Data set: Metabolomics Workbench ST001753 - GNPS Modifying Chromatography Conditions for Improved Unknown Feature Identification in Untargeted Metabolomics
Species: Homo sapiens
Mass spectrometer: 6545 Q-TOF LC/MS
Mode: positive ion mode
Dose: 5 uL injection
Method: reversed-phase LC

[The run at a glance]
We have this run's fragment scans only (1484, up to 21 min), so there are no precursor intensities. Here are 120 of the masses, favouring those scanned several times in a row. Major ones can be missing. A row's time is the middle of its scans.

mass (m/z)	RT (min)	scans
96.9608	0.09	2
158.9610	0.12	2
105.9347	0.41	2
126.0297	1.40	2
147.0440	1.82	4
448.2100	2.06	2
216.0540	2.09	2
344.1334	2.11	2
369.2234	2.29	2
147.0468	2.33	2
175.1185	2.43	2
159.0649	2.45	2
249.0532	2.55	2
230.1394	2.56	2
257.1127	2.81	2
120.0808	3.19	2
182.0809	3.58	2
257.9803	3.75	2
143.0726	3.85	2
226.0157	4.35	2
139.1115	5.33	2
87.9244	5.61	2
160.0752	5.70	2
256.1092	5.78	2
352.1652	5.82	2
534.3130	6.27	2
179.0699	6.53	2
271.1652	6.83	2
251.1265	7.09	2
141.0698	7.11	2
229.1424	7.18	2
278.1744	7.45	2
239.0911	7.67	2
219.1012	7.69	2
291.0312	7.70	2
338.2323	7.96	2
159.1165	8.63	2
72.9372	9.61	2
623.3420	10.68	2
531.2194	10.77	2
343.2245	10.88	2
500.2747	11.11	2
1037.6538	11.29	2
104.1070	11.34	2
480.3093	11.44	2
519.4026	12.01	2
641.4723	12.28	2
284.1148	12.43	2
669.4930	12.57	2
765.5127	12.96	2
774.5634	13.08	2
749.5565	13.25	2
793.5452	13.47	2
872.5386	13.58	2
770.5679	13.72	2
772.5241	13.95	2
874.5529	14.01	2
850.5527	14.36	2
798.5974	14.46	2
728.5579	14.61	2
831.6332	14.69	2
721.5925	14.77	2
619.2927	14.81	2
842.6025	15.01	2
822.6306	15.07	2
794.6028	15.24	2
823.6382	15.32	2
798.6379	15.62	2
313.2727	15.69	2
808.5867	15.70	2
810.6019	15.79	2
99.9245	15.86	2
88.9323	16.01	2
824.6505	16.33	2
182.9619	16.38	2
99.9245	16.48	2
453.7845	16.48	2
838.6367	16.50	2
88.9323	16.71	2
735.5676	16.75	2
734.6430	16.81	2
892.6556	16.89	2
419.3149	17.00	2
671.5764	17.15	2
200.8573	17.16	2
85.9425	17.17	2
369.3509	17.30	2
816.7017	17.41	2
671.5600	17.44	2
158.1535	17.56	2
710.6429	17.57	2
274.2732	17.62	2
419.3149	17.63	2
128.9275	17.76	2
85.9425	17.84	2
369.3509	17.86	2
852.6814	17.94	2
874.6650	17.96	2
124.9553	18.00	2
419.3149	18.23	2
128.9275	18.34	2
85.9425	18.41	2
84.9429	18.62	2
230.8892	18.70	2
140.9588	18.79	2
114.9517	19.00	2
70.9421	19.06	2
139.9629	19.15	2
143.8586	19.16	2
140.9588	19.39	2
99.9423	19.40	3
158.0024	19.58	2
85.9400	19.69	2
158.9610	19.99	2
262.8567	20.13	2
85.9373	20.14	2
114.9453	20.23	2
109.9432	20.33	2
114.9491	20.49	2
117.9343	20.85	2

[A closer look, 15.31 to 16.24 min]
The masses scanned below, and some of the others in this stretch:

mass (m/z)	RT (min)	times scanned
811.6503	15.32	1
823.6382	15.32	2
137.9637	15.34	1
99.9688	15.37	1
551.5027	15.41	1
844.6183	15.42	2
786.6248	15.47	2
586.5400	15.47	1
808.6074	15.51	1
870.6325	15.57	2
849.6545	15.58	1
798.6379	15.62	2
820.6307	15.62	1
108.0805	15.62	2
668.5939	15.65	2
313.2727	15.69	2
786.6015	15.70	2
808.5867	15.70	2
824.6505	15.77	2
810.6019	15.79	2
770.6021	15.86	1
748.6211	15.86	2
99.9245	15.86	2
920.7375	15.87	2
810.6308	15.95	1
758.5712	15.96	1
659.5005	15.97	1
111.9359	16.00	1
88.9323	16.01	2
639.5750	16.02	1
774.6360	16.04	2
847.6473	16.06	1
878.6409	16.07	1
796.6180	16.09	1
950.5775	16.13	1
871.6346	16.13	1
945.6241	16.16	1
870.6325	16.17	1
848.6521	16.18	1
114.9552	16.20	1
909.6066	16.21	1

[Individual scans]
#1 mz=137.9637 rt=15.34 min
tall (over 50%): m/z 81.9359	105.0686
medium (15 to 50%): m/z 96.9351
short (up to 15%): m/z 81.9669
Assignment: Reads as inorganic or metal-containing ion. Confidence 0.65.

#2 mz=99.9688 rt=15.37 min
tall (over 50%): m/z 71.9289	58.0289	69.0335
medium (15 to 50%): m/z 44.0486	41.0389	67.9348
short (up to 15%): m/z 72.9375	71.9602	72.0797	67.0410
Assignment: Not annotated.

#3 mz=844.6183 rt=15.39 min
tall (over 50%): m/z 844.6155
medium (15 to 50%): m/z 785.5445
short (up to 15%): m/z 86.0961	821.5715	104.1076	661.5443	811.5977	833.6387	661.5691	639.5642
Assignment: Ion C48H88NNaO7P+, likely [M+Na]+ of C48H88NO7P; structure open. Confidence 0.75.
Annotated peaks: m/z 844.6155 C48H88NNaO7P+ precursor; m/z 785.5445 C45H79NaO7P+; m/z 104.1076 C5H14NO+; m/z 86.0961 C5H12N+

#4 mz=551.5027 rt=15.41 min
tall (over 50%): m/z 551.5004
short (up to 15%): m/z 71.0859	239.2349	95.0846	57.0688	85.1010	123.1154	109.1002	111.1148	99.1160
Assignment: The ion is C35H67O4+. Confidence 1.00. Likely class: Glycerolipids.
Annotated peaks: m/z 551.5004 C35H67O4+ precursor; m/z 109.1002 C8H13+; m/z 99.1160 C7H15+; m/z 95.0846 C7H11+; m/z 85.1010 C6H13+; m/z 71.0859 C5H11+; m/z 57.0688 C4H9+

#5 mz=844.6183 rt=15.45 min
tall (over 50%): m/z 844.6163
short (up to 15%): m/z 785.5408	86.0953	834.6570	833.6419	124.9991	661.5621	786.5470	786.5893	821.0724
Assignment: Probably PC O-40:5, C48H88NO7P, as [M+Na]+. Confidence 0.75.
Annotated peaks: m/z 844.6163 C48H88NNaO7P+ precursor; m/z 785.5408 C45H79NaO7P+; m/z 86.0953 C5H12N+

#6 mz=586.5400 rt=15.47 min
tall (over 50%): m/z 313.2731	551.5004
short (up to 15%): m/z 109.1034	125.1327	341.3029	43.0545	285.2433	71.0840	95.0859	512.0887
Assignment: Lipid: DG 16:0_16:0 (C35H68O5, [M+NH4]+).
Annotated peaks: m/z 551.5004 C35H67O4+; m/z 341.3029 C21H41O3+; m/z 313.2731 C19H37O3+; m/z 125.1327 C9H17+; m/z 95.0859 C7H11+; m/z 43.0545 C3H7+

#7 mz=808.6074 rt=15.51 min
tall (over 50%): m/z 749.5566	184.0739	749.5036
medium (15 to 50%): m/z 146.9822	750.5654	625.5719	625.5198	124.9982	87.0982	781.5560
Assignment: Unassigned.

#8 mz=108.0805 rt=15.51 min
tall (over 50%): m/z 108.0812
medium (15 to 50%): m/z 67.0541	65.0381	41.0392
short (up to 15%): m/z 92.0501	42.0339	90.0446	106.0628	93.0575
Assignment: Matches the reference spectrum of 2,6-Dimethylpyridine. Formula C7H9N, ion [M+H]+, structure Cc1cccc(C)n1.
Annotated peaks: m/z 108.0812 C7H10N+ precursor; m/z 92.0501 C6H6N+; m/z 67.0541 C5H7+; m/z 65.0381 C5H5+; m/z 42.0339 C2H4N+; m/z 41.0392 C3H5+

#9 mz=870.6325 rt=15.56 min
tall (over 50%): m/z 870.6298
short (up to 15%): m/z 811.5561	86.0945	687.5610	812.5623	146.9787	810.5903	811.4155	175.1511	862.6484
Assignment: Probably PC O-42:6, C50H90NO7P, as [M+Na]+. A better scan would help confirm this. Confidence 0.75.
Annotated peaks: m/z 870.6298 C50H90NNaO7P+ precursor; m/z 811.5561 C47H81NaO7P+

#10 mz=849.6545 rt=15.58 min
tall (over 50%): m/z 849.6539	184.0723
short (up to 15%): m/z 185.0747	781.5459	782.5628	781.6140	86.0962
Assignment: Tentatively the lipid PC O-42:6 (C50H90NO7P, [M+H]+). The selected precursor is its M+1 isotope peak. Confidence 0.56.

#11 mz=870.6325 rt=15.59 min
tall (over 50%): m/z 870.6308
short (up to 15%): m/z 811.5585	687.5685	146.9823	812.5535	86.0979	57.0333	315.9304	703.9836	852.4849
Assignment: Probably PC O-42:6, C50H90NO7P, as [M+Na]+. Confidence 0.81.
Annotated peaks: m/z 870.6308 C50H90NNaO7P+ precursor; m/z 812.5535 C46H80NNaO7P+; m/z 811.5585 C47H81NaO7P+; m/z 146.9823 C2H5NaO4P+; m/z 57.0333 C3H5O+

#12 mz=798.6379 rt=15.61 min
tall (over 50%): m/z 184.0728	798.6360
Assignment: ether phosphatidylcholine; PC O-38:3; C46H88NO7P; [M+H]+.
Annotated peaks: m/z 798.6360 C46H89NO7P+ precursor; m/z 184.0728 C5H15NO4P+

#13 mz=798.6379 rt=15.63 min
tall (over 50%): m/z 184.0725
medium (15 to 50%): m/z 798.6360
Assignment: Level 3: PC O-38:3 | C46H88NO7P | [M+H]+.
Annotated peaks: m/z 798.6360 C46H89NO7P+ precursor; m/z 184.0725 C5H15NO4P+

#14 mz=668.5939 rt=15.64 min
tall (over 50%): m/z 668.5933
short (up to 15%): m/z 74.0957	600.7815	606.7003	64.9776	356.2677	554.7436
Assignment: Reads as inorganic or metal-containing ion. Confidence 0.65.

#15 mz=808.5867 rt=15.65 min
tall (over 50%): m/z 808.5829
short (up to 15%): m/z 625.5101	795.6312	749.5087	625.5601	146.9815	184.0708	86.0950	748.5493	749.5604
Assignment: Probably PC 36:2, C44H84NO8P, as [M+Na]+. Another ion of the same compound would help confirm this. Confidence 0.79.
Annotated peaks: m/z 808.5829 C44H84NNaO8P+ precursor; m/z 749.5087 C41H75NaO8P+; m/z 146.9815 C2H5NaO4P+

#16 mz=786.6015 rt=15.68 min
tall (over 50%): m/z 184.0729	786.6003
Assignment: Level 3: PC 36:2 | C44H84NO8P | [M+H]+.
Annotated peaks: m/z 786.6003 C44H85NO8P+ precursor; m/z 184.0729 C5H15NO4P+

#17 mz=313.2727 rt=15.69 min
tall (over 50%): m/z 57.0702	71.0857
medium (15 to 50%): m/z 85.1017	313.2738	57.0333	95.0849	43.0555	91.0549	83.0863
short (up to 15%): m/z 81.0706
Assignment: Tentatively the lipid MG 16:0 (C19H38O4, [M+H-H2O]+). Confidence 0.54.
Annotated peaks: m/z 313.2738 C19H37O3+ precursor; m/z 95.0849 C7H11+; m/z 91.0549 C7H7+; m/z 85.1017 C6H13+; m/z 83.0863 C6H11+; m/z 81.0706 C6H9+; m/z 71.0857 C5H11+; m/z 57.0702 C4H9+; m/z 57.0333 C3H5O+

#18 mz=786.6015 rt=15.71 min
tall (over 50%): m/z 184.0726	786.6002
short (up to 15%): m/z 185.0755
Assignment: PC 36:2, C44H84NO8P, [M+H]+; phosphatidylcholine by its class-specific fragments. Sum composition; the individual chains are not resolved.
Annotated peaks: m/z 786.6002 C44H85NO8P+ precursor; m/z 184.0726 C5H15NO4P+

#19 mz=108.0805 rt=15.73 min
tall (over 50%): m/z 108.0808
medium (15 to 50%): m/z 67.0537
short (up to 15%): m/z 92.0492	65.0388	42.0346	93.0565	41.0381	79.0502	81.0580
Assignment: Putatively 2,6-Dimethylpyridine (C7H9N, [M+H]+): Cc1cccc(C)n1 The isomer 3,5-Dimethylpyridine (Cc1cncc(C)c1) fits about as well.
Annotated peaks: m/z 108.0808 C7H10N+ precursor; m/z 93.0565 C6H7N+•; m/z 92.0492 C6H6N+; m/z 67.0537 C5H7+; m/z 65.0388 C5H5+; m/z 42.0346 C2H4N+; m/z 41.0381 C3H5+

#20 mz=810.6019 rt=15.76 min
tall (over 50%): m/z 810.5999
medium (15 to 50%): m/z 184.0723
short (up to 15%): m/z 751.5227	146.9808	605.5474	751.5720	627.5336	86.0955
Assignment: The ion is C44H86NNaO8P+. Confidence 0.95. Likely class: Glycerophospholipids.
Annotated peaks: m/z 810.5999 C44H86NNaO8P+ precursor; m/z 751.5227 C41H77NaO8P+; m/z 146.9808 C2H5NaO4P+; m/z 86.0955 C5H12N+

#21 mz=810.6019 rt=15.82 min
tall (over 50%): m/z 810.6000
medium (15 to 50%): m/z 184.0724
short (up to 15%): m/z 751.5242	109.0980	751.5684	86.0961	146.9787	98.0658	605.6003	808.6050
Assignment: [M+H]+ of PC 38:4, C46H84NO8P. Confidence 0.92.
Annotated peaks: m/z 810.6000 C46H85NO8P+ precursor; m/z 751.5242 C43H76O8P+; m/z 605.6003 C44H77+; m/z 184.0724 C5H15NO4P+; m/z 86.0961 C5H12N+

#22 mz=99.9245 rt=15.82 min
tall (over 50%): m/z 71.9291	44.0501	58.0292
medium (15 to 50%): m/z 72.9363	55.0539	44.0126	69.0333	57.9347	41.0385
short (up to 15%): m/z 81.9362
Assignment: Losses from the precursor: CO to 71.9291.

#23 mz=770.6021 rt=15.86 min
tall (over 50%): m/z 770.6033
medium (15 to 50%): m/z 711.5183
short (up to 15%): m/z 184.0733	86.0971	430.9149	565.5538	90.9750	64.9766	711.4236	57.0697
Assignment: The ion is C42H86NNaO7P+. Another ion of the same compound would help confirm this.

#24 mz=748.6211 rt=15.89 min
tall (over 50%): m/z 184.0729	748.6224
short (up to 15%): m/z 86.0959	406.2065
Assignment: Level 3: PC O-34:0 | C42H86NO7P | [M+H]+. Sum composition; the individual chains are not resolved.
Annotated peaks: m/z 748.6224 C42H87NO7P+ precursor; m/z 184.0729 C5H15NO4P+; m/z 86.0959 C5H12N+

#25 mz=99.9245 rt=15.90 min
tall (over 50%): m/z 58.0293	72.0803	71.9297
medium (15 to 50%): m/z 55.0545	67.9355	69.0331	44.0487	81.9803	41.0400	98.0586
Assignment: Losses from the precursor: CO to 71.9297.

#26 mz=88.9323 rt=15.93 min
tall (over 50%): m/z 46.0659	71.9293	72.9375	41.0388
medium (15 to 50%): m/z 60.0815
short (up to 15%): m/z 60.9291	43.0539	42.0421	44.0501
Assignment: Probably not a sample metabolite as such: iron adduct ion, FeHO2+. Confidence 0.97.

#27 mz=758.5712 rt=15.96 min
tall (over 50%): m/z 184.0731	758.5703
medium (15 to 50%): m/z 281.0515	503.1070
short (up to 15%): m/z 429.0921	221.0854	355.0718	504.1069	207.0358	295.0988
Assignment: PC 34:2, C42H80NO8P, [M+H]+; phosphatidylcholine by its class-specific fragments. Only the total of carbons and double bonds is known.
Annotated peaks: m/z 758.5703 C42H81NO8P+ precursor; m/z 184.0731 C5H15NO4P+

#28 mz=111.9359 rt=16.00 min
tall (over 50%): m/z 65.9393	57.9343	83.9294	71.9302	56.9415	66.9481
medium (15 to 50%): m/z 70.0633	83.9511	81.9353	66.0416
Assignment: Reads as inorganic or metal-containing ion. Confidence 0.65.

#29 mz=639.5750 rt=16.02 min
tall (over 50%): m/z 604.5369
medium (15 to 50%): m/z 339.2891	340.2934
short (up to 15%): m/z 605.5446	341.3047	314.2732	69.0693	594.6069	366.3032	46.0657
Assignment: Ion formula probably C39H76NO5+. The selected precursor is its M+1 isotope peak.

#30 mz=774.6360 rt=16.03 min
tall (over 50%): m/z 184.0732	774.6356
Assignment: Ion C44H89NO7P+, likely [M+H]+ of C44H88NO7P; structure open. Confidence 0.95.
Annotated peaks: m/z 774.6356 C44H89NO7P+ precursor; m/z 184.0732 C5H15NO4P+

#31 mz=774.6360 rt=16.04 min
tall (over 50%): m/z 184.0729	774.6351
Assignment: Ion C44H89NO7P+, likely [M+H]+ of C44H88NO7P; structure open. Confidence 0.90. Likely class: Glycerophospholipids.
Annotated peaks: m/z 774.6351 C44H89NO7P+ precursor; m/z 184.0729 C5H15NO4P+

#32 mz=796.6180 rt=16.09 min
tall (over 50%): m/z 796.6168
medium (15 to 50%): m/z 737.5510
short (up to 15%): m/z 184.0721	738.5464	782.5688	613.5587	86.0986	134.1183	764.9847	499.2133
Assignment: Comes out with scan 30, and the two masses fit one molecule, C44H88NO7P, as [M+H]+ there and [M+Na]+ here. The ion is then C44H88NNaO7P+.

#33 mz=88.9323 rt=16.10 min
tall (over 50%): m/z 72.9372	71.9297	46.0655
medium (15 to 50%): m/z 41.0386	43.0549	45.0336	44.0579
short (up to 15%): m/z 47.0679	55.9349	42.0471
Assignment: Probably not a sample metabolite as such: iron adduct ion, FeHO2+. Confidence 0.97.

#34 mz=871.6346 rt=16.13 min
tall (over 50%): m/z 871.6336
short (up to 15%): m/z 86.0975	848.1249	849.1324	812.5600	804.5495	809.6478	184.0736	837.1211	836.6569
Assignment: Ion formula probably C50H90NNaO7P+. The selected precursor is its M+1 isotope peak.

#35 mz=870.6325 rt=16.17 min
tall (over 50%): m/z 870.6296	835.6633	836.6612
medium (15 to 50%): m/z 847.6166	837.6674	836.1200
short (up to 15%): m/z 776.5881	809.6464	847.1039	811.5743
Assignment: Ion formula probably C50H90NNaO7P+. A better scan would help confirm this. Much of the strong signal is not assigned to this ion.

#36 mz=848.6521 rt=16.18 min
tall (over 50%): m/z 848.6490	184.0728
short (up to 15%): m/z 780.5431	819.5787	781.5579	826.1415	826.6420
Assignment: [M+H]+ of PC O-42:6, C50H90NO7P (rule-based lipid annotation).
Annotated peaks: m/z 848.6490 C50H91NO7P+ precursor; m/z 184.0728 C5H15NO4P+

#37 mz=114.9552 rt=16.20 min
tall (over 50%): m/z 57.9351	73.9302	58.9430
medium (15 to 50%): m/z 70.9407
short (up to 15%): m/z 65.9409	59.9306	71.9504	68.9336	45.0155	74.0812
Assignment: Reads as inorganic or metal-containing ion. Confidence 0.80.

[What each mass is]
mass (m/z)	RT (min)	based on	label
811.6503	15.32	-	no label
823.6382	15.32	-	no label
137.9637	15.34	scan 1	probably an inorganic or metal-containing ion
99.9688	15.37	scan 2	no label
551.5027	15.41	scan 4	C35H67O4+
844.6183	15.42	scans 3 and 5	likely PC O-40:5, C48H88NO7P [M+Na]+
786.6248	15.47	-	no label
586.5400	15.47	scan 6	DG 16:0_16:0, C35H68O5 [M+NH4]+
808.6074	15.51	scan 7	no label
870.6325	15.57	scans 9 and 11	likely PC O-42:6, C50H90NO7P [M+Na]+
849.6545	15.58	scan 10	perhaps an isotope peak of C50H91NO7P+
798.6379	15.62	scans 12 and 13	PC O-38:3, C46H88NO7P [M+H]+
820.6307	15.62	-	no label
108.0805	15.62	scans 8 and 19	putatively 2,6-Dimethylpyridine, C7H9N [M+H]+, usually a lab contaminant
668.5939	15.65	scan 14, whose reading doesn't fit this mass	no label
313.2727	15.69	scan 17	tentatively MG 16:0, C19H38O4 [M+H-H2O]+
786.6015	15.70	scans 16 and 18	PC 36:2, C44H84NO8P [M+H]+
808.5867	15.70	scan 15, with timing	probably [M+Na]+ of the molecule that gives 786.6015 (PC 36:2)
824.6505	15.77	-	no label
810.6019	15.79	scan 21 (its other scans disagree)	PC 38:4, C46H84NO8P [M+H]+
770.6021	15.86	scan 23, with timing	probably [M+Na]+ of the molecule that gives 748.6211 (PC O-34:0)
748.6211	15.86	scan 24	PC O-34:0, C42H86NO7P [M+H]+
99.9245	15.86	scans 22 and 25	no label
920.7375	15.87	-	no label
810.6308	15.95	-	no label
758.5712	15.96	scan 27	PC 34:2, C42H80NO8P [M+H]+
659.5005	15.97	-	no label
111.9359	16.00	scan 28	probably an inorganic or metal-containing ion
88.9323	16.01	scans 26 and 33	probably an iron adduct ion
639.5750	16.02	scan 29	perhaps an isotope peak of C39H76NO5+
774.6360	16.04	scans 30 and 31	probably C44H88NO7P [M+H]+
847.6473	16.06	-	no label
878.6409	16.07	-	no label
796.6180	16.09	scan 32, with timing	probably [M+Na]+ of the molecule that gives 774.6360 (C44H88NO7P)
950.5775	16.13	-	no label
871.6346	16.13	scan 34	perhaps an isotope peak of C50H90NNaO7P+
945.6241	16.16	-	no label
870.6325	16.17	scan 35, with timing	probably [M+Na]+ of the molecule that gives 848.6521 (PC O-42:6)
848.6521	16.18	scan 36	PC O-42:6, C50H90NO7P [M+H]+
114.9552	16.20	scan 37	probably an inorganic or metal-containing ion
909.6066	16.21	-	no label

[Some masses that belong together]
- At 15.70 min, 2 masses probably come from one molecule, PC 36:2 (C44H84NO8P): 786.6015 [M+H]+ and 808.5867 [M+Na]+.
- At 15.86 min, 2 masses probably come from one molecule, PC O-34:0 (C42H86NO7P): 748.6211 [M+H]+ and 770.6021 [M+Na]+.
- At 16.04 min, 2 masses probably come from one molecule, C44H88NO7P: 774.6360 [M+H]+ and 796.6180 [M+Na]+.
- At 16.18 min, 2 masses probably come from one molecule, PC O-42:6 (C50H90NO7P): 848.6521 [M+H]+ and 870.6325 [M+Na]+.